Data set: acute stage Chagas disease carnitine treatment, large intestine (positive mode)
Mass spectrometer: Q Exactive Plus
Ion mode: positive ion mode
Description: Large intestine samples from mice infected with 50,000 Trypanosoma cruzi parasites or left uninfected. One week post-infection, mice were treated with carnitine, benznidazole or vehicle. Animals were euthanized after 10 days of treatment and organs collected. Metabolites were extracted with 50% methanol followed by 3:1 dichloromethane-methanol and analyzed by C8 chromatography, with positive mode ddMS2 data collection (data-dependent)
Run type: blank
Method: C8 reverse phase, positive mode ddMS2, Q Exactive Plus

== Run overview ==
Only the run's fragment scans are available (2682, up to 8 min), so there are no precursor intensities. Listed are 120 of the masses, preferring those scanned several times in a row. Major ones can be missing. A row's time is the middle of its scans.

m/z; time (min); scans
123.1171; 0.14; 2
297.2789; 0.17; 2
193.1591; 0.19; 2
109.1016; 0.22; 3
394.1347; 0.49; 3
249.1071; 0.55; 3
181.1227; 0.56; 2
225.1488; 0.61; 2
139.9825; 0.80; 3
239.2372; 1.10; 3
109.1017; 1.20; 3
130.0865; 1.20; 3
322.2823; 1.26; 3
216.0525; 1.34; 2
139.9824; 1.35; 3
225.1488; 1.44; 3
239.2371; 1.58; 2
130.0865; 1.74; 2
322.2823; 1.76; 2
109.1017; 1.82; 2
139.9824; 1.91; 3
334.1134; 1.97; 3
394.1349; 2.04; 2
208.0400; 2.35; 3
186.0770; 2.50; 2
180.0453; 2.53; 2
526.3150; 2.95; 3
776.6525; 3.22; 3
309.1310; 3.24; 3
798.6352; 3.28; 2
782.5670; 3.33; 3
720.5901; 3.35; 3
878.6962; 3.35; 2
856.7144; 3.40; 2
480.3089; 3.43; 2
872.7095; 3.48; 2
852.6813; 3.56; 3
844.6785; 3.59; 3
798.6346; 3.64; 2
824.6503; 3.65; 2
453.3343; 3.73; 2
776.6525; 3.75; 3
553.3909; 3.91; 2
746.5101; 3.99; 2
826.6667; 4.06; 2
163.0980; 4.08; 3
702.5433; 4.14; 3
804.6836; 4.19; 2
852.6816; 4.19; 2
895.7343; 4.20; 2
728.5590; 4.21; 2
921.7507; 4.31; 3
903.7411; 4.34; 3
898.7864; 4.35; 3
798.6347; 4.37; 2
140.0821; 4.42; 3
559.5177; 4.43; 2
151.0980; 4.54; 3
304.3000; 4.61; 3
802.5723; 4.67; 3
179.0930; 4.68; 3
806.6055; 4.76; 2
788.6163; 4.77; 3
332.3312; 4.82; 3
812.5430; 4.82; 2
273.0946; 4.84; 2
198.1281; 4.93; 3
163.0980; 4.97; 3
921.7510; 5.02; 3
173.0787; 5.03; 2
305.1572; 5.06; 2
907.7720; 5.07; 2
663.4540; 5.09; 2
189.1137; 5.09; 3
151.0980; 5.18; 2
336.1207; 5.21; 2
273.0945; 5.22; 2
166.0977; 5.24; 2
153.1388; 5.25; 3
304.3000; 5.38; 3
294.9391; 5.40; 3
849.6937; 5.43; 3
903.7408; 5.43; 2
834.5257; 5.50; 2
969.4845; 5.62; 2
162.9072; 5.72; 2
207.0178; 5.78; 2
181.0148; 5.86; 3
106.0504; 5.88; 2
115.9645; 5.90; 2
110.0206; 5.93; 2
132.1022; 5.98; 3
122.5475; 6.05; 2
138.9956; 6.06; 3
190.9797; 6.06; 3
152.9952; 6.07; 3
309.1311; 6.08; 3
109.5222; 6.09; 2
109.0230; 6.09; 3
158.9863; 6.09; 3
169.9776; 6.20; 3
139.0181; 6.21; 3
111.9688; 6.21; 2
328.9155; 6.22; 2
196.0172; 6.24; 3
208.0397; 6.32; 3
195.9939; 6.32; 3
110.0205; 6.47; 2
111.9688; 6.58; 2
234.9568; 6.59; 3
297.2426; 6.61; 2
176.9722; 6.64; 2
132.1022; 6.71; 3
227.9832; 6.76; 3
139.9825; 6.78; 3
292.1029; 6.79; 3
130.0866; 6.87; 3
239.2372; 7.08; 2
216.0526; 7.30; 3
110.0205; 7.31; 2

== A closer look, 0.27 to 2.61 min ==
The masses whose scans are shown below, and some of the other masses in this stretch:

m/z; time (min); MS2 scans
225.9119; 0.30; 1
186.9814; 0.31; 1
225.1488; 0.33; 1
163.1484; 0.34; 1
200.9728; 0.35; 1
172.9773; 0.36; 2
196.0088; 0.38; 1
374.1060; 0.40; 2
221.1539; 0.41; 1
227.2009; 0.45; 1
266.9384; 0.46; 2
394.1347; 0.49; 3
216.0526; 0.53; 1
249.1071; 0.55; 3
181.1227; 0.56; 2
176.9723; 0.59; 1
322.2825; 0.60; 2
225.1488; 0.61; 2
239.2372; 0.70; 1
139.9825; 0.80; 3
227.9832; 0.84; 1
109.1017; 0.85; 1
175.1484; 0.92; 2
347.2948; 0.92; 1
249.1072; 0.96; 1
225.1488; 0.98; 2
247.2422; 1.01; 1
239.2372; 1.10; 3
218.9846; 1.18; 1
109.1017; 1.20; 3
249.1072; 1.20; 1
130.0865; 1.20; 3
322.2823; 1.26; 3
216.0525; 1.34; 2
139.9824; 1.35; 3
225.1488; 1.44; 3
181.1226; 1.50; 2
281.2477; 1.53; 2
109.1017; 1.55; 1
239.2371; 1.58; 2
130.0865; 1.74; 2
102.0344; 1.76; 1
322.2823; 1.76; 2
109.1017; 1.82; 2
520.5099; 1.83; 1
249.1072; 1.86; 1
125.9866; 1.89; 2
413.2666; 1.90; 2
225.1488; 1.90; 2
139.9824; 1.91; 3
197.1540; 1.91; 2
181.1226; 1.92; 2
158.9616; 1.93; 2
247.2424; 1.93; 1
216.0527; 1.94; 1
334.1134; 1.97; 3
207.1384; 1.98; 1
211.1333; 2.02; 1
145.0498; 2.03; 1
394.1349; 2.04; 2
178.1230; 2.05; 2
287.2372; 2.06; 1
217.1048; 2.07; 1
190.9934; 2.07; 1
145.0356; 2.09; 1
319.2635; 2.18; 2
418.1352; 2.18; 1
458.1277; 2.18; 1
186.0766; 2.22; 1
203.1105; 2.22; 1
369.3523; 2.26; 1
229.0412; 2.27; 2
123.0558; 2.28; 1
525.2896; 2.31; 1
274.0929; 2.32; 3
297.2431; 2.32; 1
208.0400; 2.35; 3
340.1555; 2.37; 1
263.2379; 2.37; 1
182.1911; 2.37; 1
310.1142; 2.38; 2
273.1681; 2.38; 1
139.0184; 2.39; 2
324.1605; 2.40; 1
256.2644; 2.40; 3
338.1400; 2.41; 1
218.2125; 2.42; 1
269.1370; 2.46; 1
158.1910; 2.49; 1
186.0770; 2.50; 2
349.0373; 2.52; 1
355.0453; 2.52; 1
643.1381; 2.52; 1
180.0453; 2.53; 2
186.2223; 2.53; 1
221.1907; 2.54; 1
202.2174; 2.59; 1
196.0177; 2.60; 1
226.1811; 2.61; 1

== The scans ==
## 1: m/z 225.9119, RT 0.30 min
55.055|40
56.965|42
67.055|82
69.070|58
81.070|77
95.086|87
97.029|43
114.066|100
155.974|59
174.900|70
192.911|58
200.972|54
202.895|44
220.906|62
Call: Unknown.

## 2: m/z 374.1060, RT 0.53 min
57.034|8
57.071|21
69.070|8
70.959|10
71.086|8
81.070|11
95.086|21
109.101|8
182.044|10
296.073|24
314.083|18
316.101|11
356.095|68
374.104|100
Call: C13H21NNaO10+; most likely C13H21NO10 as [M+Na]+. No structure assigned. Confidence 0.94.
Fragment ions: 374.104 C13H21NNaO10+ (precursor); 356.095 C13H19NNaO9+ (loss of H2O); 316.101 C11H19NNaO8+ (loss of C2H2O2); 182.044 C8H8NO4+; 109.101 C8H13+; 95.086 C7H11+; 81.070 C6H9+; 71.086 C5H11+; 69.070 C5H9+; 57.071 C4H9+; 57.034 C3H5O+
Ranked candidates for C13H21NO10 [M+Na]+: N-Acetyl-9-O-acetylneuraminic acid, CC(=O)NC1C(O)CC(O)(C(=O)O)OC1C(O)C(O)COC(C)=O (9%); CC(=O)NC1C(OC(C)=O)CC(O)(C(=O)O)OC1C(O)C(O)CO (9%); CC(=O)N(C(C)=O)C1C(O)CC(O)(C(=O)O)OC1C(O)C(O)CO (5%); 7-O-Acetyl-N-acetylneuraminic acid, CC(=O)NC1C(O)CC(O)(C(=O)O)OC1C(OC(C)=O)C(O)CO (3%); CC(=O)NC1C(O)CC(O)(C(=O)O)OC1C(O)C(CO)OC(C)=O (3%); none of these (71%)

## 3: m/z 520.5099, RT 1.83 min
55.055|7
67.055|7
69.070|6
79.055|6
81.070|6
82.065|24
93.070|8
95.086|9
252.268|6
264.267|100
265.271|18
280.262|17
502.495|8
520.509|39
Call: Ion formula C34H66NO2+; adduct and structure open.

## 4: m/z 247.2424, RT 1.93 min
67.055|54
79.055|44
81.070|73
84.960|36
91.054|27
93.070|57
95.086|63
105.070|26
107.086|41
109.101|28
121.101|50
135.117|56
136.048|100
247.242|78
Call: Ion formula C18H31+; adduct and structure open. Confidence 1.00.
Fragment ions: 247.242 C18H31+ (precursor); 135.117 C10H15+; 121.101 C9H13+; 109.101 C8H13+; 107.086 C8H11+; 105.070 C8H9+; 95.086 C7H11+; 93.070 C7H9+; 91.054 C7H7+; 81.070 C6H9+; 79.055 C6H7+; 67.055 C5H7+

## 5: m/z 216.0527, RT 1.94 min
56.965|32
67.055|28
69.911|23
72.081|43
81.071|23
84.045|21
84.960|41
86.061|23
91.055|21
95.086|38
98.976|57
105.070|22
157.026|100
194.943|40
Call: Fragments with one fitting formula: 86.061 C4H8NO+, 84.045 C4H6NO+, 81.071 C6H9+, 72.081 C4H10N+, 67.055 C5H7+. Possible markers: 84.045 (glutamate or glutamine fragment).

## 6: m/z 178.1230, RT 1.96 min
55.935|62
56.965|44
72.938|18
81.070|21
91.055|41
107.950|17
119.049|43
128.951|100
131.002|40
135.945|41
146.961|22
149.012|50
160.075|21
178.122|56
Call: Best ion formula, uncertain: C11H16NO+. Some main peaks are unassigned, so the spectrum may be mixed.

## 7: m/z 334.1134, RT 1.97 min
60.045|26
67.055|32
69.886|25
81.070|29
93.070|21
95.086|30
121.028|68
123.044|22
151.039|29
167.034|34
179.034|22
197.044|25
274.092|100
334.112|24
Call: Ion formula C13H20NO9+; adduct and structure open. Confidence 0.99.
Fragment ions: 334.112 C13H20NO9+ (precursor); 179.034 C9H7O4+; 167.034 C8H7O4+; 151.039 C8H7O3+; 123.044 C7H7O2+; 121.028 C7H5O2+; 95.086 C7H11+; 93.070 C7H9+; 81.070 C6H9+; 67.055 C5H7+; 60.045 C2H6NO+

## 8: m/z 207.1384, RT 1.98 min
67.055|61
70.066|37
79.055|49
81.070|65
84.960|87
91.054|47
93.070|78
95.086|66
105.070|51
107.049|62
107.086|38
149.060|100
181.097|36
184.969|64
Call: Fragments with one fitting formula: 107.086 C8H11+, 107.049 C7H7O+, 105.070 C8H9+, 95.086 C7H11+, 93.070 C7H9+, 91.054 C7H7+, 81.070 C6H9+, 79.055 C6H7+, 70.066 C4H8N+, 67.055 C5H7+. Possible markers: 91.054 (benzyl or tropylium), 70.066 (proline immonium).

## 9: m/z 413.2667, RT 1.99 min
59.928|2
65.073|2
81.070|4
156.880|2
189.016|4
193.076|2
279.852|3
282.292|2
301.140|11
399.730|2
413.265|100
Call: Ion formula C24H38NaO4+; adduct and structure open.

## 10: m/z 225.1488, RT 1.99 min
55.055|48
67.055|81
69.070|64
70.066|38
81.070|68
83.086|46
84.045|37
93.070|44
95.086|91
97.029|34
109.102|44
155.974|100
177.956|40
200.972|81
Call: Fragments with one fitting formula: 109.102 C8H13+, 97.029 C5H5O2+, 95.086 C7H11+, 93.070 C7H9+, 83.086 C6H11+, 81.070 C6H9+, 69.070 C5H9+, 67.055 C5H7+, 55.055 C4H7+.

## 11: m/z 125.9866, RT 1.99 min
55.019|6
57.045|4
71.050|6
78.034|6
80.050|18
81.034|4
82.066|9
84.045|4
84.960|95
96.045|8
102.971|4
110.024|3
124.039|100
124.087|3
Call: Unassigned.

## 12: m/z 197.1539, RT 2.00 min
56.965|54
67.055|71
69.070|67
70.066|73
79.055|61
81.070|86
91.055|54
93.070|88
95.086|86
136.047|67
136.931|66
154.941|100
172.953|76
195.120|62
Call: Fragments with one fitting formula: 95.086 C7H11+, 93.070 C7H9+, 81.070 C6H9+, 79.055 C6H7+, 69.070 C5H9+, 67.055 C5H7+.

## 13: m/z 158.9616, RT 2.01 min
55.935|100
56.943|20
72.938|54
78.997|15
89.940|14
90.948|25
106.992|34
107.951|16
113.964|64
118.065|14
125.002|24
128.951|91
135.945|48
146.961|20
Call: Likely salt cluster ion. Confidence 0.80.

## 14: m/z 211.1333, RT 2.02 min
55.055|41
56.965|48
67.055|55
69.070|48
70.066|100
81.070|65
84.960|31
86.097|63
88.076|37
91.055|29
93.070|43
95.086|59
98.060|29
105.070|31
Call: Fragments with one fitting formula: 105.070 C8H9+, 95.086 C7H11+, 93.070 C7H9+, 91.055 C7H7+, 88.076 C4H10NO+, 86.097 C5H12N+, 81.070 C6H9+, 69.070 C5H9+, 67.055 C5H7+. Possible markers: 91.055 (benzyl or tropylium), 86.097 (leucine or isoleucine immonium).

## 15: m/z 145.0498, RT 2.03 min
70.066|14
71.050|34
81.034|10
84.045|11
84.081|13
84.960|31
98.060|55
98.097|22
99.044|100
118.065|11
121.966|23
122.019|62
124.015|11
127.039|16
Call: Losses from the precursor: H2O to 127.039, CH2O2 to 99.044, CH2O2 + H2O to 81.034, C2H2O3 to 71.050. Fragments with one fitting formula: 127.039 C6H7O3+, 99.044 C5H7O2+, 84.045 C4H6NO+, 81.034 C5H5O+, 71.050 C4H7O+.

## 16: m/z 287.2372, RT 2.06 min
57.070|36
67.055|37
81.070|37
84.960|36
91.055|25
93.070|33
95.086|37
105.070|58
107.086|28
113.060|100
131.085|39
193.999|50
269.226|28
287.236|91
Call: Fragments with one fitting formula: 131.085 C10H11+, 107.086 C8H11+, 105.070 C8H9+, 95.086 C7H11+, 93.070 C7H9+, 91.055 C7H7+, 81.070 C6H9+, 67.055 C5H7+, 57.070 C4H9+. Possible markers: 91.055 (benzyl or tropylium).

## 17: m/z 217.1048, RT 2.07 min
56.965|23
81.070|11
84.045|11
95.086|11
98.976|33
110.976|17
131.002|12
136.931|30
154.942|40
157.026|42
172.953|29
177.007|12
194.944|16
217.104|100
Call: Best ion formula, uncertain: C8H18NaO5+. This spectrum alone may not be enough to confirm it. Some main peaks are unassigned, so the spectrum may be mixed.

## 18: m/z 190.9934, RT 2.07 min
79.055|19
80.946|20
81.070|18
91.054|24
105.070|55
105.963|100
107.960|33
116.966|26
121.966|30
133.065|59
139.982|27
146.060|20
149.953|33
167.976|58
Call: Unknown.

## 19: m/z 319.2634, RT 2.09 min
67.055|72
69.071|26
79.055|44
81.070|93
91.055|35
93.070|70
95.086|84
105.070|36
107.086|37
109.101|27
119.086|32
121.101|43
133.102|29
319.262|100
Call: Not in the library, but it fragments like FA 20:4 offset by +14.0157 = +CH2. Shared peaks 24, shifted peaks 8. Ion C21H35O2+, neutral C21H34O2. Most simply one more CH2 (methylated form or homolog), position undetermined. The scaffold is a hypothesis.
Fragment ions: 319.262 C21H35O2+ (precursor); 133.102 C10H13+; 121.101 C9H13+; 119.086 C9H11+; 109.101 C8H13+; 107.086 C8H11+; 105.070 C8H9+; 95.086 C7H11+; 93.070 C7H9+; 91.055 C7H7+; 81.070 C6H9+; 79.055 C6H7+; 69.071 C5H9+; 67.055 C5H7+

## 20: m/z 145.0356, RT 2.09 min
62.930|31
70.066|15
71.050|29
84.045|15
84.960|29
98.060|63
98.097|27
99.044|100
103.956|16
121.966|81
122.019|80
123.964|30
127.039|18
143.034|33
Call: Likely inorganic or metal-containing ion. This scan alone may not settle the call. Confidence 0.78.

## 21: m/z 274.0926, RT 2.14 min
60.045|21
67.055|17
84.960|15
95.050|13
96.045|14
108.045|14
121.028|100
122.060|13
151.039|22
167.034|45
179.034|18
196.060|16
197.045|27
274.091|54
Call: Ion formula C11H16NO7+; adduct and structure open. Confidence 1.00. Class: Organooxygen compounds. May be an in-source fragment.
Fragment ions: 274.091 C11H16NO7+ (precursor); 197.045 C9H9O5+ (loss of C2H7NO2); 196.060 C9H10NO4+ (loss of C2H6O3); 179.034 C9H7O4+; 167.034 C8H7O4+; 151.039 C8H7O3+; 122.060 C7H8NO+; 121.028 C7H5O2+; 108.045 C6H6NO+; 96.045 C5H6NO+; 95.050 C6H7O+; 67.055 C5H7+; 60.045 C2H6NO+

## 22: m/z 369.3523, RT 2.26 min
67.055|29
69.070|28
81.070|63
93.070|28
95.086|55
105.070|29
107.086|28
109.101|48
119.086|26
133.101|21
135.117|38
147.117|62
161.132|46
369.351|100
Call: Ion formula C27H45+; adduct and structure open. Confidence 1.00. Class: Steroids and steroid derivatives.
Fragment ions: 369.351 C27H45+ (precursor); 161.132 C12H17+; 147.117 C11H15+; 135.117 C10H15+; 133.101 C10H13+; 119.086 C9H11+; 109.101 C8H13+; 107.086 C8H11+; 105.070 C8H9+; 95.086 C7H11+; 93.070 C7H9+; 81.070 C6H9+; 69.070 C5H9+; 67.055 C5H7+

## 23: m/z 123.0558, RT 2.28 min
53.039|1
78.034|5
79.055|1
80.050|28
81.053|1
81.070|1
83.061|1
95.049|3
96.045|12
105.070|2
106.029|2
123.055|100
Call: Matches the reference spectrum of Nicotinamide. Formula C6H6N2O, ion [M+H]+, structure NC(=O)c1cccnc1. Alternative with the same formula: Isonicotinamide (NC(=O)c1ccncc1).
Fragment ions: 123.055 C6H7N2O+ (precursor); 106.029 C6H4NO+ (loss of NH3); 96.045 C5H6NO+ (loss of HCN); 80.050 C5H6N+ (loss of HNCO); 78.034 C5H4N+ (loss of CH3NO); 53.039 C4H5+ (loss of C2H2N2O)

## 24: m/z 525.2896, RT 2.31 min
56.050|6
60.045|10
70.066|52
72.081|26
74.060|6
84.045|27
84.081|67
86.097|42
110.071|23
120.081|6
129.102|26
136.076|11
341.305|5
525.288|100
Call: Fragments with one fitting formula: 136.076 C8H10NO+, 129.102 C6H13N2O+, 120.081 C8H10N+, 110.071 C5H8N3+, 86.097 C5H12N+, 84.081 C5H10N+, 84.045 C4H6NO+, 74.060 C3H8NO+, 72.081 C4H10N+, 70.066 C4H8N+, 60.045 C2H6NO+, 56.050 C3H6N+. Possible markers: 136.076 (tyrosine immonium), 110.071 (histidine immonium), 86.097 (leucine or isoleucine immonium).

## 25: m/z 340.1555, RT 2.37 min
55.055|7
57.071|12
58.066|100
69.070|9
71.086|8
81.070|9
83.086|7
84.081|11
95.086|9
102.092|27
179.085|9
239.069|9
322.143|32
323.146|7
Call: Fragments with one fitting formula: 102.092 C5H12NO+, 95.086 C7H11+, 84.081 C5H10N+, 83.086 C6H11+, 81.070 C6H9+, 71.086 C5H11+, 69.070 C5H9+.

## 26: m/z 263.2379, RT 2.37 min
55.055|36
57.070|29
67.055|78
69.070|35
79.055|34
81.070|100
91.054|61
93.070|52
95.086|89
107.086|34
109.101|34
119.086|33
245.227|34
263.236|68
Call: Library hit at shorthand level: FA 18:2 | C18H32O2 | [M+H-H2O]+.
Fragment ions: 263.236 C18H31O+ (precursor); 119.086 C9H11+; 109.101 C8H13+; 107.086 C8H11+; 95.086 C7H11+; 93.070 C7H9+; 91.054 C7H7+; 81.070 C6H9+; 79.055 C6H7+; 69.070 C5H9+; 67.055 C5H7+; 57.070 C4H9+; 55.055 C4H7+

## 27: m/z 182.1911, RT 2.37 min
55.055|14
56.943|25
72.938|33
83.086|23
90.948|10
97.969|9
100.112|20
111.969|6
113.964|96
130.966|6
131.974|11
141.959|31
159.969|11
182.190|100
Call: Ion formula C12H24N+; adduct and structure open. Some main peaks are unassigned, so the spectrum may be mixed.

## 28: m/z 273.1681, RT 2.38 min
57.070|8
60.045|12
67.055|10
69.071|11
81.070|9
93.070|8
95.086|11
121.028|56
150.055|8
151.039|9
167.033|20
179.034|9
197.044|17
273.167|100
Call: Fragments with one fitting formula: 95.086 C7H11+, 93.070 C7H9+, 81.070 C6H9+, 69.071 C5H9+, 67.055 C5H7+, 57.070 C4H9+.

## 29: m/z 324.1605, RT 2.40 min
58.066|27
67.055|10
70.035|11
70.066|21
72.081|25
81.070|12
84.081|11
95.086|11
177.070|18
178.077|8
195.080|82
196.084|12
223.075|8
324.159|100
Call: C20H22NO3+; most likely C20H21NO3 as [M+H]+. No structure assigned. This scan alone may not settle the call. Confidence 0.83.
Fragment ions: 324.159 C20H22NO3+ (precursor); 223.075 C15H11O2+; 195.080 C14H11O+; 177.070 C14H9+; 95.086 C7H11+; 84.081 C5H10N+; 81.070 C6H9+; 72.081 C4H10N+; 70.066 C4H8N+; 67.055 C5H7+; 58.066 C3H8N+

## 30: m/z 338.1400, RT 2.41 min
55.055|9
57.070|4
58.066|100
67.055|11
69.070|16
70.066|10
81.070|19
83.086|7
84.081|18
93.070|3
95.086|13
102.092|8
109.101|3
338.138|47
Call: Fragments with one fitting formula: 102.092 C5H12NO+, 95.086 C7H11+, 84.081 C5H10N+, 83.086 C6H11+, 81.070 C6H9+, 70.066 C4H8N+, 69.070 C5H9+, 67.055 C5H7+. Possible markers: 84.081 (lysine or pipecolate immonium).

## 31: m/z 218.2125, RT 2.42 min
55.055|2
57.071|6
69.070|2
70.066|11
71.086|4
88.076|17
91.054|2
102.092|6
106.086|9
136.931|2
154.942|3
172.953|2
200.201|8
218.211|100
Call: Tentatively 2-[2-hydroxyethyl(octyl)amino]ethanol, CCCCCCCCN(CCO)CCO (C12H27NO2, [M+H]+). Confidence 0.56.
Fragment ions: 218.211 C12H28NO2+ (precursor); 200.201 C12H26NO+ (loss of H2O); 106.086 C4H12NO2+; 102.092 C5H12NO+; 88.076 C4H10NO+; 71.086 C5H11+; 70.066 C4H8N+; 69.070 C5H9+; 57.071 C4H9+; 55.055 C4H7+
Ranked candidates: 2-[2-hydroxyethyl(octyl)amino]ethanol, CCCCCCCCN(CCO)CCO as [M+H]+ (56%); Dodecanoic acid, CCCCCCCCCCCC(=O)O as [M+NH4]+ (7%); none of these (37%)

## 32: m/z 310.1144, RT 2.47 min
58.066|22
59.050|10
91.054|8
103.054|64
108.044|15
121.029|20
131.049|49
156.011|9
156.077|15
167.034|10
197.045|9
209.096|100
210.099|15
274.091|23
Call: Ion formula C11H20NO9+; adduct and structure open. This scan alone may not settle the call. Confidence 0.90.
Fragment ions: 197.045 C9H9O5+; 167.034 C8H7O4+; 131.049 C9H7O+; 121.029 C7H5O2+; 108.044 C6H6NO+; 103.054 C8H7+; 91.054 C7H7+; 59.050 C3H7O+; 58.066 C3H8N+

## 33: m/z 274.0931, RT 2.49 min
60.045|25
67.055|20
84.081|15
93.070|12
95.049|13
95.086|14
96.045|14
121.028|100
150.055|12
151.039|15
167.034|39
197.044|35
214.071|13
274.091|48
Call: Ion formula C11H16NO7+; adduct and structure open. Confidence 1.00.
Fragment ions: 274.091 C11H16NO7+ (precursor); 214.071 C9H12NO5+ (loss of C2H4O2); 197.044 C9H9O5+ (loss of C2H7NO2); 167.034 C8H7O4+; 151.039 C8H7O3+; 150.055 C8H8NO2+; 121.028 C7H5O2+; 96.045 C5H6NO+; 95.086 C7H11+; 95.049 C6H7O+; 93.070 C7H9+; 84.081 C5H10N+; 67.055 C5H7+; 60.045 C2H6NO+

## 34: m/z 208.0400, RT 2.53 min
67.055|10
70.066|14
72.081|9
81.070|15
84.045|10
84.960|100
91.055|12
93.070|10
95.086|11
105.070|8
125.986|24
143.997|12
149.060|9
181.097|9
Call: Fragments with one fitting formula: 84.045 C4H6NO+, 72.081 C4H10N+, 70.066 C4H8N+.

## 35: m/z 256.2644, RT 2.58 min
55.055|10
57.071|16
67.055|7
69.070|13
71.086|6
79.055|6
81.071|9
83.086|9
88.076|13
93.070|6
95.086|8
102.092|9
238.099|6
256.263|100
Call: Tentatively Palmitamide, CCCCCCCCCCCCCCCC(N)=O or a related isomer (C16H33NO, [M+H]+). Confidence 0.67.
Fragment ions: 256.263 C16H34NO+ (precursor); 102.092 C5H12NO+; 95.086 C7H11+; 93.070 C7H9+; 88.076 C4H10NO+; 83.086 C6H11+; 81.071 C6H9+; 79.055 C6H7+; 71.086 C5H11+; 69.070 C5H9+; 67.055 C5H7+; 57.071 C4H9+; 55.055 C4H7+
Ranked candidates for C16H33NO [M+H]+: Palmitamide, CCCCCCCCCCCCCCCC(N)=O (38%); none of these (62%)

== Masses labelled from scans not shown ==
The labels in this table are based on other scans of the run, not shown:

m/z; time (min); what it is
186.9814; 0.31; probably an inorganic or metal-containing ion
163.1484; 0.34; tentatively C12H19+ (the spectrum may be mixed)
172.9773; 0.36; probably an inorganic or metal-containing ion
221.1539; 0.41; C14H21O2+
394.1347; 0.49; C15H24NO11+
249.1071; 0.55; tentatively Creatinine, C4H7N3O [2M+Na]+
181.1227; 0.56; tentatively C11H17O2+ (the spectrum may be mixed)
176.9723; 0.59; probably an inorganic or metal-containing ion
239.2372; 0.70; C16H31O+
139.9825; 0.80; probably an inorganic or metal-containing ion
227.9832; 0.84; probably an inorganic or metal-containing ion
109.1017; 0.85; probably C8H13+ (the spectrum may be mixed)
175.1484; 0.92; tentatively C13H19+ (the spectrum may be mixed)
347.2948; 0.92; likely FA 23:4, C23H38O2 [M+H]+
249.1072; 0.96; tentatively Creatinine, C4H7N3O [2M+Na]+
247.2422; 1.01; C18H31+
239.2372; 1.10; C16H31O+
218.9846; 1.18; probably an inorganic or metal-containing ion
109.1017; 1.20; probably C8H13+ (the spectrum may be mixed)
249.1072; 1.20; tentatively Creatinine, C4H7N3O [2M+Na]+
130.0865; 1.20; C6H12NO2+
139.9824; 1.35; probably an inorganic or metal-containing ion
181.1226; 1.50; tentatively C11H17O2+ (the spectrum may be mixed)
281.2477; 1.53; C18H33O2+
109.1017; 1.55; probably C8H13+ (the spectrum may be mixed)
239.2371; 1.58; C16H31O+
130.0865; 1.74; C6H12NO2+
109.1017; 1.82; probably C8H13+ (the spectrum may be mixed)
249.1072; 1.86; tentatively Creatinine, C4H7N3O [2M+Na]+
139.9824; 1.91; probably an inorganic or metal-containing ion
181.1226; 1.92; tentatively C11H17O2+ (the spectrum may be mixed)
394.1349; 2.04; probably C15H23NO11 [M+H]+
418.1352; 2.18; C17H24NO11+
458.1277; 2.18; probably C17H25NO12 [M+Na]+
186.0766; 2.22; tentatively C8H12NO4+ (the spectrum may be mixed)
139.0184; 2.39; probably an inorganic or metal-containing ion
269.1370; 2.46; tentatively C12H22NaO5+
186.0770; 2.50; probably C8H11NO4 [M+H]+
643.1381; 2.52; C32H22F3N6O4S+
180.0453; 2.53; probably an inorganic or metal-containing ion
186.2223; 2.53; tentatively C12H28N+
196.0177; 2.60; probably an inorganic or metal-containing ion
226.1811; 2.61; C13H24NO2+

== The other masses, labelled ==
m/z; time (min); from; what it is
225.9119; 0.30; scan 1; not assigned
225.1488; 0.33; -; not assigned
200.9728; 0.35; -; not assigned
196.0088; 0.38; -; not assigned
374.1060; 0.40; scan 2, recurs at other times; probably C13H21NO10 [M+Na]+ (perhaps background, or a peak's tail)
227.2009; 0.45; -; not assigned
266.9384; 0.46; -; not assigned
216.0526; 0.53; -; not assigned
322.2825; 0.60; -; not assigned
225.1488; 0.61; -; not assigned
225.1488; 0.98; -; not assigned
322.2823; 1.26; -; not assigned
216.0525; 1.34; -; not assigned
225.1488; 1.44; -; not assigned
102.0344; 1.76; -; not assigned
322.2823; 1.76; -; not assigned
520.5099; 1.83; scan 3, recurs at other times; probably C34H66NO2+ (perhaps background, or a peak's tail)
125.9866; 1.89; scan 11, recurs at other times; not assigned (perhaps background, or a peak's tail)
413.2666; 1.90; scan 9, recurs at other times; probably C24H38NaO4+ (perhaps background, or a peak's tail)
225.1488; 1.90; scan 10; not assigned
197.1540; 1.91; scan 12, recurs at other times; not assigned (perhaps background, or a peak's tail)
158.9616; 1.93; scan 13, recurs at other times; probably a salt cluster ion (perhaps background, or a peak's tail)
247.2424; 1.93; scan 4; C18H31+
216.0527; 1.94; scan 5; not assigned
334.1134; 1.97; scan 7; C13H20NO9+
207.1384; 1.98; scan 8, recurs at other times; not assigned (perhaps background, or a peak's tail)
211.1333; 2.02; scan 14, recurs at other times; not assigned (perhaps background, or a peak's tail)
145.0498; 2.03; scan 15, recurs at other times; not assigned (perhaps background, or a peak's tail)
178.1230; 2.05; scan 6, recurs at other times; tentatively C11H16NO+ (the spectrum may be mixed) (perhaps background, or a peak's tail)
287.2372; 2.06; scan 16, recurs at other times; not assigned (perhaps background, or a peak's tail)
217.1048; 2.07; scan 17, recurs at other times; tentatively C8H18NaO5+ (the spectrum may be mixed) (perhaps background, or a peak's tail)
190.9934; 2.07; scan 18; not assigned
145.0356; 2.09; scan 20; probably an inorganic or metal-containing ion
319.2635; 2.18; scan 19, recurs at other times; C21H35O2+ (perhaps background, or a peak's tail)
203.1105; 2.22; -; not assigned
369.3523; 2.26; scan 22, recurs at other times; C27H45+ (perhaps background, or a peak's tail)
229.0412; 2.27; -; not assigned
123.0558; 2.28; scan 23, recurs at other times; putatively Nicotinamide or an isomer, C6H6N2O [M+H]+ (perhaps background, or a peak's tail)
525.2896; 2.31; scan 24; not assigned
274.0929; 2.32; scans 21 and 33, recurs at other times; C11H16NO7+ (perhaps background, or a peak's tail)
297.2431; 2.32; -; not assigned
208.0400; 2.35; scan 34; not assigned
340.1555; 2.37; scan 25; not assigned
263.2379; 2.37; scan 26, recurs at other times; putatively FA 18:2, C18H32O2 [M+H-H2O]+ (perhaps background, or a peak's tail)
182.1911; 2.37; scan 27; probably C12H24N+ (the spectrum may be mixed)
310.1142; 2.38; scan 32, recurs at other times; probably C11H20NO9+ (perhaps background, or a peak's tail)
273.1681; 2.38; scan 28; not assigned
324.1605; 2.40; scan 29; probably C20H21NO3 [M+H]+
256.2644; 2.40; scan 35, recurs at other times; tentatively Palmitamide or an isomer, C16H33NO [M+H]+, usually a lab contaminant (perhaps background, or a peak's tail)
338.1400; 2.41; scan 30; not assigned
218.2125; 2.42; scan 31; tentatively 2-[2-hydroxyethyl(octyl)amino]ethanol, C12H27NO2 [M+H]+, usually a lab contaminant
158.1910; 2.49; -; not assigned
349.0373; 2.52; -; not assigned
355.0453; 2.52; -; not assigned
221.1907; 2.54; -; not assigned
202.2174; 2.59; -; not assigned